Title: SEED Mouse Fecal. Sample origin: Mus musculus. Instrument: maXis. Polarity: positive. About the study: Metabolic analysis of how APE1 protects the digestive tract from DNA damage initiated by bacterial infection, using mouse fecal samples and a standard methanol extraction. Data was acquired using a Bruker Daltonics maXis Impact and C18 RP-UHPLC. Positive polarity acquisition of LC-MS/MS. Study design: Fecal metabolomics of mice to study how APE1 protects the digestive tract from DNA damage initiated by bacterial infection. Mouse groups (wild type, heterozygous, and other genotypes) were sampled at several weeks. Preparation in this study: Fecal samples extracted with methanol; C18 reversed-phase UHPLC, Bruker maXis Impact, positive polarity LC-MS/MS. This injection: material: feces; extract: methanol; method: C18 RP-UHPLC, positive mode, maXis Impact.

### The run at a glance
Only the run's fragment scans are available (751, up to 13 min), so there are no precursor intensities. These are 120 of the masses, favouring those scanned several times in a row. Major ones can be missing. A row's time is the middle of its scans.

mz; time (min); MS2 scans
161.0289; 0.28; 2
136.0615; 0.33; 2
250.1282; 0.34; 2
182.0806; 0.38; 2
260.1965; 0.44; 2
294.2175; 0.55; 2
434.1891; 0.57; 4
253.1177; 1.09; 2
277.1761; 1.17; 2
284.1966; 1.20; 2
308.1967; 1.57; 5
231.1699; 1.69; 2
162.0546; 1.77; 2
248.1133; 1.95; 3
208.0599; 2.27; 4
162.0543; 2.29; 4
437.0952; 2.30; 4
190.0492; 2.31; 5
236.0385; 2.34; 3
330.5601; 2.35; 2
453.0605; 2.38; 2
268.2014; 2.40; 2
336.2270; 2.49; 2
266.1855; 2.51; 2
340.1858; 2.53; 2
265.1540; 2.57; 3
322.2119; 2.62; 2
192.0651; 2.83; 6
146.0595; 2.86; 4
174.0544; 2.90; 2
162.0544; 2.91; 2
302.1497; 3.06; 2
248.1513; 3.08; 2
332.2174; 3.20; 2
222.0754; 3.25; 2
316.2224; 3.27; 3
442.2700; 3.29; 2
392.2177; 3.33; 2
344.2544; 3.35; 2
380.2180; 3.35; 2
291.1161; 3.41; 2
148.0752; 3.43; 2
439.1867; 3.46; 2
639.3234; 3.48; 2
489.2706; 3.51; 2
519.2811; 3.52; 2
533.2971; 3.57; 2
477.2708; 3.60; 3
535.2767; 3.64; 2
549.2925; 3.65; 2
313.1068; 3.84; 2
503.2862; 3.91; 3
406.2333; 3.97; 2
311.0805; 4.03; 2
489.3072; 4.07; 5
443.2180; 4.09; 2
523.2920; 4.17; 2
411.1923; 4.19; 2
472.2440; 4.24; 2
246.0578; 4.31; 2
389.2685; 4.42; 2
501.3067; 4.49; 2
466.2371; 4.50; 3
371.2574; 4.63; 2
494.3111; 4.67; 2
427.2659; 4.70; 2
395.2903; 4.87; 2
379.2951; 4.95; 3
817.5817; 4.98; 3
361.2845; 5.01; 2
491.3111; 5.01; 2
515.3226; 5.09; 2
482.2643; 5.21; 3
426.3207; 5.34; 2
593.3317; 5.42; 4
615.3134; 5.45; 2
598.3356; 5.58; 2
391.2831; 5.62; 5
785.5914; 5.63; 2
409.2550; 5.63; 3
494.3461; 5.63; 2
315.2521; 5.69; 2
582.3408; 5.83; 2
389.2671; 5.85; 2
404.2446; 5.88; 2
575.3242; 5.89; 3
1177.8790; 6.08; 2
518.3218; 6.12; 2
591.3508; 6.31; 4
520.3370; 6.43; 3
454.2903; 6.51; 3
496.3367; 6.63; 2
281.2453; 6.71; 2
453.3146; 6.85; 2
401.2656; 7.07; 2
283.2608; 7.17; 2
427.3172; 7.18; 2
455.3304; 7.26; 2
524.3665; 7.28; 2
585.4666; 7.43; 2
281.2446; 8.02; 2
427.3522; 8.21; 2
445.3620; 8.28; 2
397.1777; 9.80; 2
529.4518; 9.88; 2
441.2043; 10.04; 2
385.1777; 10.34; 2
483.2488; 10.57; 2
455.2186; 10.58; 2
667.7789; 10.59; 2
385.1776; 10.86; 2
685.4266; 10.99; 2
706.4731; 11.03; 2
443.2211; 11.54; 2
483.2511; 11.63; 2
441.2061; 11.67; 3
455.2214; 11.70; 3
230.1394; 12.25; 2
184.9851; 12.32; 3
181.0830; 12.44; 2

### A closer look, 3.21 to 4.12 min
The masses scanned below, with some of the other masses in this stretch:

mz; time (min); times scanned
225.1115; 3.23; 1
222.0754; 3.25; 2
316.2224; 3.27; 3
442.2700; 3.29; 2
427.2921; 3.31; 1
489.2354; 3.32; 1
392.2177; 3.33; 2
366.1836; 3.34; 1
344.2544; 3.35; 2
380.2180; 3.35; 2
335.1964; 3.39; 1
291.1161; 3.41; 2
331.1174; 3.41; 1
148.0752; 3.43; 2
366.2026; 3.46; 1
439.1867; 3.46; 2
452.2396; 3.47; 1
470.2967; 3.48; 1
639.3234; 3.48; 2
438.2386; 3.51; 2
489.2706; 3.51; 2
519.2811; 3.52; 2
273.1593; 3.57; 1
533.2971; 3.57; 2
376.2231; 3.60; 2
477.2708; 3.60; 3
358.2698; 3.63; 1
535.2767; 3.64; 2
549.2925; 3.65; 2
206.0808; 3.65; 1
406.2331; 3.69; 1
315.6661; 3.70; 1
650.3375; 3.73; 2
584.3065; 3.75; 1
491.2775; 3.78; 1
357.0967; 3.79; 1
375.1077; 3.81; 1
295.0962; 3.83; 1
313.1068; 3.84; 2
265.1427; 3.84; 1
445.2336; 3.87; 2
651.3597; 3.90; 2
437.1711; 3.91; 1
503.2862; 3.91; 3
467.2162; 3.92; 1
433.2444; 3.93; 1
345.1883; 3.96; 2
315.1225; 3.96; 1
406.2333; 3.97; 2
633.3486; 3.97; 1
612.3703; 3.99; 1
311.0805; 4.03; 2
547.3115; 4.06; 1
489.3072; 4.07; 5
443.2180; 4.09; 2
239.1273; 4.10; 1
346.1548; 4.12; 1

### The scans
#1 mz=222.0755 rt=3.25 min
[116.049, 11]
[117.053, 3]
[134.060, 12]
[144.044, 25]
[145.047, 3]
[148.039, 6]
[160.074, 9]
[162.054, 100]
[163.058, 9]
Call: Likely formula C11H11NO4 ([M+H]+, ion C11H12NO4+). Class: Indoles and derivatives. This scan alone may not settle the call.
Ranked candidates for C11H11NO4 [M+H]+: 3,5-dihydroxy-3-(2-oxopropyl)-1H-indol-2-one, CC(=O)CC1(O)C(=O)Nc2ccc(O)cc21 (0.19); Methyl 5-hydroxyoxindole-3-acetate, COC(=O)CC1C(=O)Nc2ccc(O)cc21 (0.14); (7-hydroxy-2-oxo-3,4-dihydro-1H-quinolin-3-yl) acetate, CC(=O)OC1Cc2ccc(O)cc2NC1=O (0.03); not listed (0.64)
Peak formulas, by exact mass: m/z 116.049 C8H6N+; m/z 134.060 C8H8NO+ (C3H4O3 lost); m/z 144.044 C9H6NO+ (C2H6O3 lost); m/z 148.039 C8H6NO2+ (C3H6O2 lost); m/z 160.074 C10H10NO+ (CH2O3 lost); m/z 162.054 C9H8NO2+ (C2H4O2 lost)

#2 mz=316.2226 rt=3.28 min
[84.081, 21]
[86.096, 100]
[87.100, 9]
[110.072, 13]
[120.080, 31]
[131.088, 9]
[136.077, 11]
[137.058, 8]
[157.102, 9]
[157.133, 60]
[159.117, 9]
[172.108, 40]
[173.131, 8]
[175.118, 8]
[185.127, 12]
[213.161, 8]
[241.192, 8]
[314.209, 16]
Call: Ion formula probably C15H30N3O4+. This scan alone may not settle the call.
Peak formulas, by exact mass: m/z 84.081 C5H10N+; m/z 86.096 C5H12N+; m/z 110.072 C5H8N3+; m/z 120.080 C8H10N+; m/z 157.102 C12H13+; m/z 157.133 C8H17N2O+; m/z 159.117 C12H15+; m/z 172.108 C7H14N3O2+; m/z 173.131 C13H17+; m/z 185.127 C9H17N2O2+; m/z 213.161 C11H21N2O2+; m/z 241.192 C13H25N2O2+ (C2H5NO2 lost)

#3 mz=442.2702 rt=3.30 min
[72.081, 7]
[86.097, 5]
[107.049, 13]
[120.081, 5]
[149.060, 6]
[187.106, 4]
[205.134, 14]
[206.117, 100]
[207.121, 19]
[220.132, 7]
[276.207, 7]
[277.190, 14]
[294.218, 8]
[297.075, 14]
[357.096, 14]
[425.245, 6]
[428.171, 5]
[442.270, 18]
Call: Likely formula C25H35N3O4 ([M+H]+, ion C25H36N3O4+).
Ranked candidates for C25H35N3O4 [M+H]+: NCCCCN(CCCNC(=O)CCc1ccc(O)cc1)C(=O)CCc1ccc(O)cc1 (in silico) (0.13); O=C(CCc1ccc(O)cc1)NCCCCNCCCNC(=O)CCc1ccc(O)cc1 (in silico) (0.05); not listed (0.82)
Peak formulas, by exact mass: m/z 72.081 C4H10N+; m/z 86.097 C5H12N+; m/z 107.049 C7H7O+; m/z 120.081 C8H10N+; m/z 149.060 C9H9O2+; m/z 205.134 C12H17N2O+; m/z 206.117 C12H16NO2+; m/z 220.132 C13H18NO2+; m/z 276.207 C16H26N3O+; m/z 277.190 C16H25N2O2+; m/z 425.245 C25H33N2O4+ (NH3 lost); m/z 442.270 precursor

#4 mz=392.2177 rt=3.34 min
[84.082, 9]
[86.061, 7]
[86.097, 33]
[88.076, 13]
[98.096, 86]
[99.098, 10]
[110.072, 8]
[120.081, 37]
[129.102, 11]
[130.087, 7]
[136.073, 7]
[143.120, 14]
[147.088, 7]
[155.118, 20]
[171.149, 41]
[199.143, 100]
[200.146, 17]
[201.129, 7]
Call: Fragments with one fitting formula: 130.087 C6H12NO2+, 120.081 C8H10N+, 98.096 C6H12N+, 88.076 C4H10NO+, 86.097 C5H12N+, 84.082 C5H10N+. Commonly read as 120.081 (phenylalanine immonium), 86.097 (leucine or isoleucine immonium), though other structures fit. No formula scored well. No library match.

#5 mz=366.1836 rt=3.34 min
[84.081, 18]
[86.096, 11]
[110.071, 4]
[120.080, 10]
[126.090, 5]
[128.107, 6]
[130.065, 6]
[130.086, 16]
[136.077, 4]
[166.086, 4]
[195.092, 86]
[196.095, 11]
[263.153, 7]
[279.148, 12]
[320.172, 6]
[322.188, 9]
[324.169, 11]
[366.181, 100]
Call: Likely formula C21H23N3O3 ([M+H]+, ion C21H24N3O3+).
Peak formulas, by exact mass: m/z 84.081 C5H10N+; m/z 86.096 C5H12N+; m/z 110.071 C5H8N3+; m/z 120.080 C8H10N+; m/z 126.090 C7H12NO+; m/z 128.107 C7H14NO+; m/z 130.065 C9H8N+; m/z 130.086 C6H12NO2+; m/z 166.086 C9H12NO2+; m/z 195.092 C13H11N2+; m/z 263.153 C18H19N2+; m/z 279.148 C18H19N2O+ (C3H5NO2 lost); m/z 320.172 C20H22N3O+ (CH2O2 lost); m/z 322.188 C20H24N3O+ (CO2 lost); m/z 324.169 C19H22N3O2+ (C2H2O lost); m/z 366.181 precursor

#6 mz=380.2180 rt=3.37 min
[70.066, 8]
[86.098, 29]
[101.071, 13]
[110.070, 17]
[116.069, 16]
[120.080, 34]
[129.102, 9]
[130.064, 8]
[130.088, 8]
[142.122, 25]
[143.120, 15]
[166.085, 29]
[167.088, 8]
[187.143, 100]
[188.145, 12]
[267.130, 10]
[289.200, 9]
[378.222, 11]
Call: Likely formula C19H29N3O5 ([M+H]+, ion C19H30N3O5+). This scan alone may not settle the call.
Ranked candidates for C19H29N3O5 [M+H]+: Thr-Leu-Phe, CC(C)CC(NC(=O)C(N)C(C)O)C(=O)NC(Cc1ccccc1)C(=O)O (0.19); Thr-Ile-Phe, CCC(C)C(NC(=O)C(N)C(C)O)C(=O)NC(Cc1ccccc1)C(=O)O (0.15); Ile-Thr-Phe, CCC(C)C(N)C(=O)NC(C(=O)NC(Cc1ccccc1)C(=O)O)C(C)O (0.04); not listed (0.62)
Peak formulas, by exact mass: m/z 70.066 C4H8N+; m/z 101.071 C4H9N2O+; m/z 110.070 C5H8N3+; m/z 116.069 C5H10NO2+; m/z 120.080 C8H10N+; m/z 129.102 C6H13N2O+; m/z 130.064 C9H8N+; m/z 142.122 C8H16NO+; m/z 166.085 C9H12NO2+; m/z 187.143 C9H19N2O2+

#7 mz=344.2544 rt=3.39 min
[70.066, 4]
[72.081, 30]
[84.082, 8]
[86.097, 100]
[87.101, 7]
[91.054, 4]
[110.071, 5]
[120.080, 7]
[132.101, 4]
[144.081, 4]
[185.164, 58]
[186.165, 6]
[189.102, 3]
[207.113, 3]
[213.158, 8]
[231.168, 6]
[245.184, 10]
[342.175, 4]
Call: Likely formula C17H33N3O4 ([M+H]+, ion C17H34N3O4+). Class: Polypeptides.
Ranked candidates for C17H33N3O4 [M+H]+: Val-Ile-Ile, CCC(C)C(NC(=O)C(NC(=O)C(N)C(C)C)C(C)CC)C(=O)O (0.06); Val-Ile-Leu, CCC(C)C(NC(=O)C(N)C(C)C)C(=O)NC(CC(C)C)C(=O)O (0.04); Val-Leu-Ile, CCC(C)C(NC(=O)C(CC(C)C)NC(=O)C(N)C(C)C)C(=O)O (0.03); not listed (0.87)
Peak formulas, by exact mass: m/z 72.081 C4H10N+; m/z 84.082 C5H10N+; m/z 86.097 C5H12N+; m/z 91.054 C7H7+; m/z 110.071 C5H8N3+; m/z 120.080 C8H10N+; m/z 132.101 C6H14NO2+; m/z 185.164 C10H21N2O+; m/z 213.158 C11H21N2O2+; m/z 231.168 C11H23N2O3+; m/z 245.184 C12H25N2O3+ (C5H9NO lost)

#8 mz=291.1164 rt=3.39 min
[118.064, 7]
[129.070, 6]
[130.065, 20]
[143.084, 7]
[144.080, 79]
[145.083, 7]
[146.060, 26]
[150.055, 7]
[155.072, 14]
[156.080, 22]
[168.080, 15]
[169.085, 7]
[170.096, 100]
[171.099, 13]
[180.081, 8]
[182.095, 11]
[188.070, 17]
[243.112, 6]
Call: Likely formula C15H18N2O2S ([M+H]+, ion C15H19N2O2S+).
Ranked candidates for C15H18N2O2S [M+H]+: CSCCC1NC(C(=O)O)Cc2c1[nH]c1ccccc21 (in silico) (0.18); not listed (0.82)
Peak formulas, by exact mass: m/z 118.064 C8H8N+; m/z 129.070 C10H9+; m/z 130.065 C9H8N+; m/z 143.084 C11H11+; m/z 144.080 C10H10N+; m/z 146.060 C9H8NO+; m/z 150.055 C8H8NO2+; m/z 156.080 C11H10N+; m/z 168.080 C12H10N+; m/z 170.096 C12H12N+; m/z 180.081 C13H10N+; m/z 182.095 C13H12N+; m/z 188.070 C11H10NO2+; m/z 243.112 C14H15N2O2+ (CH4S lost)

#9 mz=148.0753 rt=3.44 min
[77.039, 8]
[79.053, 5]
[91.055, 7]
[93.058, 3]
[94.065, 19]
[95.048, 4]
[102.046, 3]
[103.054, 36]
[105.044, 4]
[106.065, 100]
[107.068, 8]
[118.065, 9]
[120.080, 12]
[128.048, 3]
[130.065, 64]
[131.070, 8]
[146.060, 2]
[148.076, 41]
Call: Likely O=C1CCc2ccccc2N1 (C9H9NO, [M+H]+). Class: Quinolines and derivatives.
Ranked candidates for C9H9NO [M+H]+: O=C1CCc2ccccc2N1 (0.82); not listed (0.18)
Peak formulas, by exact mass: m/z 77.039 C6H5+ phenyl; m/z 79.053 C6H7+ (C3H3NO lost); m/z 91.055 C7H7+ benzyl/tropylium; m/z 94.065 C6H8N+ (C3H2O lost); m/z 103.054 C8H7+ (CH3NO lost); m/z 106.065 C7H8N+ (C2H2O lost); m/z 118.065 C8H8N+ (CH2O lost); m/z 120.080 C8H10N+ (CO lost); m/z 130.065 C9H8N+ (H2O lost); m/z 148.076 precursor

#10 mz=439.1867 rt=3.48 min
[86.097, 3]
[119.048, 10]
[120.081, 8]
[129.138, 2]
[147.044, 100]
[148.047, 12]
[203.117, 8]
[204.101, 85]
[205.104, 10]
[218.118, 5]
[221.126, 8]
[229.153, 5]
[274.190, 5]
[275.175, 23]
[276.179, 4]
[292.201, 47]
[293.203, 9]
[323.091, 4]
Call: Ion formula probably C24H27N2O6+. This scan alone may not settle the call.
Peak formulas, by exact mass: m/z 119.048 C8H7O+; m/z 120.081 C8H10N+; m/z 147.044 C9H7O2+; m/z 203.117 C12H15N2O+; m/z 204.101 C12H14NO2+; m/z 218.118 C13H16NO2+; m/z 221.126 C12H17N2O2+; m/z 275.175 C16H23N2O2+; m/z 323.091 C19H15O5+

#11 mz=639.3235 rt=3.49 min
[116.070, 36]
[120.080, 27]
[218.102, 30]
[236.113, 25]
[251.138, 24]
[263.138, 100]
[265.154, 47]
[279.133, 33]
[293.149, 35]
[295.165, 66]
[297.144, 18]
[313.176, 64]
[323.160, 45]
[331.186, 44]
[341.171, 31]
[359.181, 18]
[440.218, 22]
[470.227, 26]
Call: Ion formula probably C30H47N4O11+.
Ranked candidates for C30H46N4O11 [M+H]+: CC(C)CC(NC(=O)C(NCC(=O)C(O)C(O)C(O)CO)C(C)O)C(=O)NC(Cc1ccccc1)C(=O)N1CCCC1C(=O)O (in silico) (0.14); not listed (0.86)
Peak formulas, by exact mass: m/z 116.070 C5H10NO2+; m/z 120.080 C8H10N+; m/z 218.102 C9H16NO5+; m/z 236.113 C9H18NO6+; m/z 251.138 C13H19N2O3+; m/z 263.138 C14H19N2O3+; m/z 265.154 C14H21N2O3+; m/z 279.133 C14H19N2O4+; m/z 293.149 C15H21N2O4+; m/z 295.165 C15H23N2O4+

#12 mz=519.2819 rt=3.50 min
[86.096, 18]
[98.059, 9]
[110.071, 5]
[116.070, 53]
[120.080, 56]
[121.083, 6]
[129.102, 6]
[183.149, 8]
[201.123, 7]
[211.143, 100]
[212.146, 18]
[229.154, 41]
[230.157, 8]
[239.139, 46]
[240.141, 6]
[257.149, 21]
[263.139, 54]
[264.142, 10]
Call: Likely formula C26H38N4O7 ([M+H]+, ion C26H39N4O7+).
Peak formulas, by exact mass: m/z 86.096 C5H12N+; m/z 98.059 C5H8NO+; m/z 110.071 C5H8N3+; m/z 116.070 C5H10NO2+; m/z 120.080 C8H10N+; m/z 129.102 C6H13N2O+; m/z 183.149 C10H19N2O+; m/z 201.123 C9H17N2O3+; m/z 211.143 C11H19N2O2+; m/z 229.154 C11H21N2O3+; m/z 239.139 C12H19N2O3+; m/z 257.149 C12H21N2O4+; m/z 263.139 C14H19N2O3+

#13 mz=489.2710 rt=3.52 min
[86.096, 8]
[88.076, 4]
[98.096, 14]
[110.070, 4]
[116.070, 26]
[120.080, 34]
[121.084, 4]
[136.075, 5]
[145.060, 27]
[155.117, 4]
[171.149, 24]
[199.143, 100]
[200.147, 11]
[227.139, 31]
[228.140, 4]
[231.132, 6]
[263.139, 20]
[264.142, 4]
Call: Ion formula probably C25H37N4O6+.
Peak formulas, by exact mass: m/z 86.096 C5H12N+; m/z 98.096 C6H12N+; m/z 116.070 C5H10NO2+; m/z 120.080 C8H10N+; m/z 136.075 C8H10NO+; m/z 145.060 C5H9N2O3+; m/z 171.149 C9H19N2O+; m/z 199.143 C10H19N2O2+; m/z 227.139 C11H19N2O3+; m/z 231.132 C10H19N2O4+; m/z 263.139 C14H19N2O3+

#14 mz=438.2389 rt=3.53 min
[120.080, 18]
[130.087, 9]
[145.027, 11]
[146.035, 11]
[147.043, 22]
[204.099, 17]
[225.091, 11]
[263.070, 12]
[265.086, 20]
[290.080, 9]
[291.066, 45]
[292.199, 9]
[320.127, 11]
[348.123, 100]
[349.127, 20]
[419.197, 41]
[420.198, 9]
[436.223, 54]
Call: The ion is C25H32N3O4+. This scan alone may not settle the call. Some main peaks are unassigned, so the spectrum may be mixed.

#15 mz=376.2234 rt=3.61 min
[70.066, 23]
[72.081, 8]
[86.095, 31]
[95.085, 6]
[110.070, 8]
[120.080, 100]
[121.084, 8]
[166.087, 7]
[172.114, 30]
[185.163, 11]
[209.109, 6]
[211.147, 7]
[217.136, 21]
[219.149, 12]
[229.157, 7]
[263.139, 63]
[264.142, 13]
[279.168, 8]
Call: Ion formula probably C17H34N3O4S+. This scan alone may not settle the call.
Peak formulas, by exact mass: m/z 70.066 C4H8N+; m/z 72.081 C4H10N+; m/z 86.095 C5H12N+; m/z 95.085 C7H11+; m/z 110.070 C5H8N3+; m/z 120.080 C8H10N+; m/z 166.087 C6H16NO2S+; m/z 172.114 C9H18NS+; m/z 185.163 C10H21N2O+; m/z 211.147 C16H19+; m/z 217.136 C10H21N2OS+; m/z 229.157 C16H21O+; m/z 263.139 C11H23N2O3S+; m/z 279.168 C15H23N2O3+

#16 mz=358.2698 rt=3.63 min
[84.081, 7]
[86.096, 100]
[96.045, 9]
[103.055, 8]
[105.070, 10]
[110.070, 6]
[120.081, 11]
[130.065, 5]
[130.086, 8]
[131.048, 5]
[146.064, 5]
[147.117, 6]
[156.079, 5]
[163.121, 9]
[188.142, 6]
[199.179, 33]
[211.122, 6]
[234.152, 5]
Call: Likely formula C18H35N3O4 ([M+H]+, ion C18H36N3O4+).
Peak formulas, by exact mass: m/z 84.081 C5H10N+; m/z 86.096 C5H12N+; m/z 96.045 C5H6NO+; m/z 103.055 C8H7+; m/z 105.070 C8H9+; m/z 110.070 C5H8N3+; m/z 120.081 C8H10N+; m/z 130.065 C9H8N+; m/z 130.086 C6H12NO2+; m/z 131.048 C9H7O+; m/z 147.117 C11H15+; m/z 156.079 C11H10N+; m/z 163.121 C10H15N2+; m/z 188.142 C13H18N+; m/z 199.179 C11H23N2O+

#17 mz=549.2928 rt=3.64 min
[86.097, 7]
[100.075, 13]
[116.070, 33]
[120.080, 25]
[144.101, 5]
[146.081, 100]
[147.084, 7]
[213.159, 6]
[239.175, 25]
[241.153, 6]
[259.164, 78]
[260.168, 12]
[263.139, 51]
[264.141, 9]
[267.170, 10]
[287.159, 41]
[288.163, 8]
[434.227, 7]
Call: Fragments with one fitting formula: 146.081 C6H12NO3+, 116.070 C5H10NO2+, 86.097 C5H12N+. No formula scored well. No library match.

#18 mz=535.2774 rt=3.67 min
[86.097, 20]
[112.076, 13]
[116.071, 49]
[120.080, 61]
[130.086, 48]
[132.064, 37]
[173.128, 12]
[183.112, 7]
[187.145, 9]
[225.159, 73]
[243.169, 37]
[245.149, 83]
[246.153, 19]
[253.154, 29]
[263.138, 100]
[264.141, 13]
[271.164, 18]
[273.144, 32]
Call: Likely formula C26H38N4O8 ([M+H]+, ion C26H39N4O8+). Class: Polypeptides. This scan alone may not settle the call.
Peak formulas, by exact mass: m/z 86.097 C5H12N+; m/z 112.076 C6H10NO+; m/z 116.071 C5H10NO2+; m/z 120.080 C8H10N+; m/z 130.086 C6H12NO2+; m/z 132.064 C5H10NO3+; m/z 173.128 C8H17N2O2+; m/z 183.112 C9H15N2O2+; m/z 225.159 C12H21N2O2+; m/z 243.169 C12H23N2O3+; m/z 245.149 C11H21N2O4+; m/z 253.154 C13H21N2O3+; m/z 263.138 C14H19N2O3+; m/z 271.164 C13H23N2O4+; m/z 273.144 C12H21N2O5+

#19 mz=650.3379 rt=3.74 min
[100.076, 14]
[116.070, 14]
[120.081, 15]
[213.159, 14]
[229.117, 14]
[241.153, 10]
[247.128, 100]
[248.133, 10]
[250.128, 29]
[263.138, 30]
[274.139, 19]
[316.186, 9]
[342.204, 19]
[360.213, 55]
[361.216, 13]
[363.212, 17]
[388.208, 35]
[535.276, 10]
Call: Likely formula C31H47N5O10 ([M+H]+, ion C31H48N5O10+).
Peak formulas, by exact mass: m/z 100.076 C5H10NO+; m/z 116.070 C5H10NO2+; m/z 120.081 C8H10N+; m/z 213.159 C11H21N2O2+; m/z 229.117 C10H17N2O4+; m/z 241.153 C12H21N2O3+; m/z 247.128 C10H19N2O5+; m/z 263.138 C14H19N2O3+; m/z 274.139 C11H20N3O5+; m/z 316.186 C14H26N3O5+; m/z 535.276 C26H39N4O8+

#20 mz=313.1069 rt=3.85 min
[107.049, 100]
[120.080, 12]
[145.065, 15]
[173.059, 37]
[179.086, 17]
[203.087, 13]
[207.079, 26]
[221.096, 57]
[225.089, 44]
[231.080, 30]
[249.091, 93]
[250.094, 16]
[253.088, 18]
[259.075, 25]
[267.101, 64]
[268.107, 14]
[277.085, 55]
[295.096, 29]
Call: Precursor loses H2O to 295.096, 2 H2O to 277.085, CH2O2 to 267.101, CH2O2 + H2O to 249.091. No formula scored well. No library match.

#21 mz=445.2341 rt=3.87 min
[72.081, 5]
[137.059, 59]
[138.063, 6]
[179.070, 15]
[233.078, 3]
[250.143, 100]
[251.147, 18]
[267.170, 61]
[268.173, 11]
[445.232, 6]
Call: Tentatively JBIR-94, COc1cc(CCC(=O)NCCCCNC(=O)CCc2ccc(O)c(OC)c2)ccc1O (C24H32N2O6, [M+H]+).
Ranked candidates for C24H32N2O6 [M+H]+: JBIR-94, COc1cc(CCC(=O)NCCCCNC(=O)CCc2ccc(O)c(OC)c2)ccc1O (0.67); not listed (0.33)
Peak formulas, by exact mass: m/z 72.081 C4H10N+; m/z 137.059 C8H9O2+; m/z 179.070 C10H11O3+; m/z 250.143 C14H20NO3+; m/z 267.170 C14H23N2O3+; m/z 445.232 precursor

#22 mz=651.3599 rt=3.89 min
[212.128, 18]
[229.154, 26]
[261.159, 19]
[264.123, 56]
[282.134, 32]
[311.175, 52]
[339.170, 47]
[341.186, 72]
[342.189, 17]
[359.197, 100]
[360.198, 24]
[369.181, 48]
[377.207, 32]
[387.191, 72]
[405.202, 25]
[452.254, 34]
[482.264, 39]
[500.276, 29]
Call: Likely formula C32H50N4O10 ([M+H]+, ion C32H51N4O10+). This scan alone may not settle the call.
Ranked candidates for C32H50N4O10 [M+H]+: CC(C)CC(NC(=O)C(Cc1ccccc1)NCC(=O)C(O)C(O)C(O)CO)C(=O)NC(CC(C)C)C(=O)N1CCCC1C(=O)O (in silico) (0.14); not listed (0.86)
Peak formulas, by exact mass: m/z 212.128 C11H18NO3+; m/z 229.154 C11H21N2O3+; m/z 261.159 C15H21N2O2+; m/z 264.123 C14H18NO4+; m/z 282.134 C14H20NO5+; m/z 359.197 C20H27N2O4+; m/z 369.181 C21H25N2O4+; m/z 377.207 C20H29N2O5+; m/z 387.191 C21H27N2O5+; m/z 405.202 C21H29N2O6+; m/z 500.276 C27H38N3O6+

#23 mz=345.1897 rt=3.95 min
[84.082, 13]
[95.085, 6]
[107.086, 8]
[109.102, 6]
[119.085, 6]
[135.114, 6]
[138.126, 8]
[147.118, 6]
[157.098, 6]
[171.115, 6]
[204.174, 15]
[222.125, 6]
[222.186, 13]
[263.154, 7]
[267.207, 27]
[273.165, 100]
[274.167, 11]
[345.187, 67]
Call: Fragments with one fitting formula: 109.102 C8H13+, 107.086 C8H11+, 95.085 C7H11+, 84.082 C5H10N+. No formula scored well. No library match.

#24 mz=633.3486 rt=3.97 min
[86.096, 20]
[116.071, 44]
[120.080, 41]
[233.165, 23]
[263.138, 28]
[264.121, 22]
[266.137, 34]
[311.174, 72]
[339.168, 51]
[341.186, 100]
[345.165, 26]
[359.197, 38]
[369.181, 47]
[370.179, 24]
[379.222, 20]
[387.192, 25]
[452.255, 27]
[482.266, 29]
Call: The ion is C32H49N4O9+. Another ion of the same compound would help confirm this.
Peak formulas, by exact mass: m/z 86.096 C5H12N+; m/z 116.071 C5H10NO2+; m/z 120.080 C8H10N+; m/z 233.165 C14H21N2O+; m/z 263.138 C14H19N2O3+; m/z 264.121 C14H18NO4+; m/z 266.137 C14H20NO4+; m/z 311.174 C19H23N2O2+; m/z 369.181 C21H25N2O4+; m/z 370.179 C13H28N3O9+; m/z 387.192 C21H27N2O5+

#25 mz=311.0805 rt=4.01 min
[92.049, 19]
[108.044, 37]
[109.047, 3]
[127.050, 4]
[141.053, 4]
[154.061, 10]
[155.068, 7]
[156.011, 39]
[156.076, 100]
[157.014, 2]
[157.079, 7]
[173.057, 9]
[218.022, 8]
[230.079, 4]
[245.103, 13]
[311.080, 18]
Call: Likely Sulfadimethoxine, COc1cc(NS(=O)(=O)c2ccc(N)cc2)nc(OC)n1 (C12H14N4O4S, [M+H]+).
Ranked candidates for C12H14N4O4S [M+H]+: Sulfadimethoxine, COc1cc(NS(=O)(=O)c2ccc(N)cc2)nc(OC)n1 (0.79); sulphamoprine, COc1cc(OC)nc(NS(=O)(=O)c2ccc(N)cc2)n1 (0.09); Sulfadoxine, COc1ncnc(NS(=O)(=O)c2ccc(N)cc2)c1OC (0.05); not listed (0.07)
Peak formulas, by exact mass: m/z 92.049 C6H6N+ (*c1ccc(N)cc1); m/z 108.044 C6H6NO+; m/z 141.053 C7H9O3+; m/z 154.061 C6H8N3O2+ (*Nc1cc(OC)nc(OC)n1); m/z 156.011 C6H6NO2S+ (*S(=O)(=O)c1ccc(N)cc1); m/z 156.076 C6H10N3O2+ (*Nc1cc(OC)nc(OC)n1); m/z 218.022 C6H8N3O4S+ (*S(=O)(=O)Nc1cc(OC)nc(OC)n1); m/z 245.103 C12H13N4O2+ (H2O2S lost); m/z 311.080 precursor

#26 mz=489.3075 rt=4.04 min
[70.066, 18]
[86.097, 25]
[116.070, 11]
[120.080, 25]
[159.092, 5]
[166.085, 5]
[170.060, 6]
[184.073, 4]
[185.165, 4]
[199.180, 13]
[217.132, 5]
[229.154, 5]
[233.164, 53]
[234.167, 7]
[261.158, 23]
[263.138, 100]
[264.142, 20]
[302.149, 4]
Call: Likely formula C26H40N4O5 ([M+H]+, ion C26H41N4O5+). This scan alone may not settle the call.
Ranked candidates for C26H40N4O5 [M+H]+: CCC(C)C(NC(=O)C(N)CC(C)C)C(=O)N1CCCC1C(=O)NC(Cc1ccccc1)C(=O)O (in silico) (0.05); CCC(C)C(N)C(=O)NC(C(=O)N1CCCC1C(=O)NC(Cc1ccccc1)C(=O)O)C(C)CC (in silico) (0.04); CC(C)CC(N)C(=O)NC(CC(C)C)C(=O)N1CCCC1C(=O)NC(Cc1ccccc1)C(=O)O (in silico) (0.03); CCC(C)C(N)C(=O)NC(CC(C)C)C(=O)N1CCCC1C(=O)NC(Cc1ccccc1)C(=O)O (in silico) (0.03); not listed (0.85)
Peak formulas, by exact mass: m/z 70.066 C4H8N+; m/z 86.097 C5H12N+; m/z 116.070 C5H10NO2+; m/z 120.080 C8H10N+; m/z 159.092 C10H11N2+; m/z 166.085 C9H12NO2+; m/z 170.060 C11H8NO+; m/z 185.165 C10H21N2O+; m/z 199.180 C11H23N2O+; m/z 217.132 C13H17N2O+; m/z 229.154 C11H21N2O3+; m/z 233.164 C14H21N2O+; m/z 261.158 C15H21N2O2+; m/z 263.138 C14H19N2O3+; m/z 302.149 C16H20N3O3+

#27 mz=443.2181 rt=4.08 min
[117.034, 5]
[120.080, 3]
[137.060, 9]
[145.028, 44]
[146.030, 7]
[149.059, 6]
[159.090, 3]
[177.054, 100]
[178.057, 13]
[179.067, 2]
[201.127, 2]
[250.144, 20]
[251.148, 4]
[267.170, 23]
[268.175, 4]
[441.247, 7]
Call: Ion formula probably C24H31N2O6+. This scan alone may not settle the call.
Peak formulas, by exact mass: m/z 117.034 C8H5O+; m/z 137.060 C8H9O2+; m/z 145.028 C9H5O2+; m/z 149.059 C9H9O2+; m/z 177.054 C10H9O3+; m/z 250.144 C14H20NO3+; m/z 267.170 C14H23N2O3+

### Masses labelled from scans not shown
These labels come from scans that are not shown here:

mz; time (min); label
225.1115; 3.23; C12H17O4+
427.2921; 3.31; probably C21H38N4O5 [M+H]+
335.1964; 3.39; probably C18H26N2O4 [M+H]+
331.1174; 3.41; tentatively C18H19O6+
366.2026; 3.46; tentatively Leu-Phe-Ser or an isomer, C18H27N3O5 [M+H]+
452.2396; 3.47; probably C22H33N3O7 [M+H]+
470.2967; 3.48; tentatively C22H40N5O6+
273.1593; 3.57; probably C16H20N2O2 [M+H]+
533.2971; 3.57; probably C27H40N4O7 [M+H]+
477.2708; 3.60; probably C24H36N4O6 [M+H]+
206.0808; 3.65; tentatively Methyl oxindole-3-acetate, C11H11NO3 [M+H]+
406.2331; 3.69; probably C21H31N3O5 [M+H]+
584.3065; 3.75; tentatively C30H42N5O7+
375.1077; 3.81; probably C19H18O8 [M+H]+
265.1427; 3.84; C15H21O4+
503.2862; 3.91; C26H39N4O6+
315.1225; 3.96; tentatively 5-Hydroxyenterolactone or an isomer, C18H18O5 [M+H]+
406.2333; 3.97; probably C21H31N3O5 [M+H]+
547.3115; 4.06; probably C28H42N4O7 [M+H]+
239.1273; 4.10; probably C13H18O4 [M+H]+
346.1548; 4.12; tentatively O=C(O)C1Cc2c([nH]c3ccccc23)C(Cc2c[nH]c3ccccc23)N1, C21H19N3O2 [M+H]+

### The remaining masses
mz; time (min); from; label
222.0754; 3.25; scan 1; probably C11H11NO4 [M+H]+
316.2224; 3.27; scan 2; tentatively C15H30N3O4+
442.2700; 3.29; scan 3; probably C25H35N3O4 [M+H]+
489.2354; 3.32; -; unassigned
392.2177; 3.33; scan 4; unassigned
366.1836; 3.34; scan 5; probably C21H23N3O3 [M+H]+
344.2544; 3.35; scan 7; probably C17H33N3O4 [M+H]+
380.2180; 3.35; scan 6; probably C19H29N3O5 [M+H]+
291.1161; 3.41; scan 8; probably C15H18N2O2S [M+H]+
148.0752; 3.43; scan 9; likely O=C1CCc2ccccc2N1, C9H9NO [M+H]+
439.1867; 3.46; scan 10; tentatively C24H27N2O6+
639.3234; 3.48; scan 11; tentatively C30H47N4O11+
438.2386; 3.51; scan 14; probably C25H32N3O4+ (the spectrum may be mixed)
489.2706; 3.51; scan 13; tentatively C25H37N4O6+
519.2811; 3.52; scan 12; probably C26H38N4O7 [M+H]+
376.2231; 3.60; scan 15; tentatively C17H34N3O4S+
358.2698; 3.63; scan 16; probably C18H35N3O4 [M+H]+
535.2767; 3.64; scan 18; probably C26H38N4O8 [M+H]+
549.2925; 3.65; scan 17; unassigned
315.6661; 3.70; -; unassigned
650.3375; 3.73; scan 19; probably C31H47N5O10 [M+H]+
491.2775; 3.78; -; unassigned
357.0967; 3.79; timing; probably [M+H-H2O]+ of the molecule that gives 375.1077 (C19H18O8)
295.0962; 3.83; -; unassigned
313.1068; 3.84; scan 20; unassigned
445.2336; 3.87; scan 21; tentatively JBIR-94, C24H32N2O6 [M+H]+
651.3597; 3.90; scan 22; probably C32H50N4O10 [M+H]+
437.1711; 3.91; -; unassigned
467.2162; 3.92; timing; probably [M+Na]+ of the molecule that gives 445.2336 (tentatively JBIR-94)
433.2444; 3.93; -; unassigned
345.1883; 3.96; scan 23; unassigned
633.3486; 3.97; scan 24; probably C32H49N4O9+
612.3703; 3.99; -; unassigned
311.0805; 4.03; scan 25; likely Sulfadimethoxine, C12H14N4O4S [M+H]+, often an added standard
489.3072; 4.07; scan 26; probably C26H40N4O5 [M+H]+
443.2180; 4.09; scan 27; tentatively C24H31N2O6+

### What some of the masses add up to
- At 3.81 min, 2 masses probably come from one molecule, C19H18O8: 375.1077 [M+H]+ and 357.0967 [M+H-H2O]+.
- At 3.87 min, 2 masses probably come from one molecule, tentatively JBIR-94 (C24H32N2O6): 445.2336 [M+H]+ and 467.2162 [M+Na]+.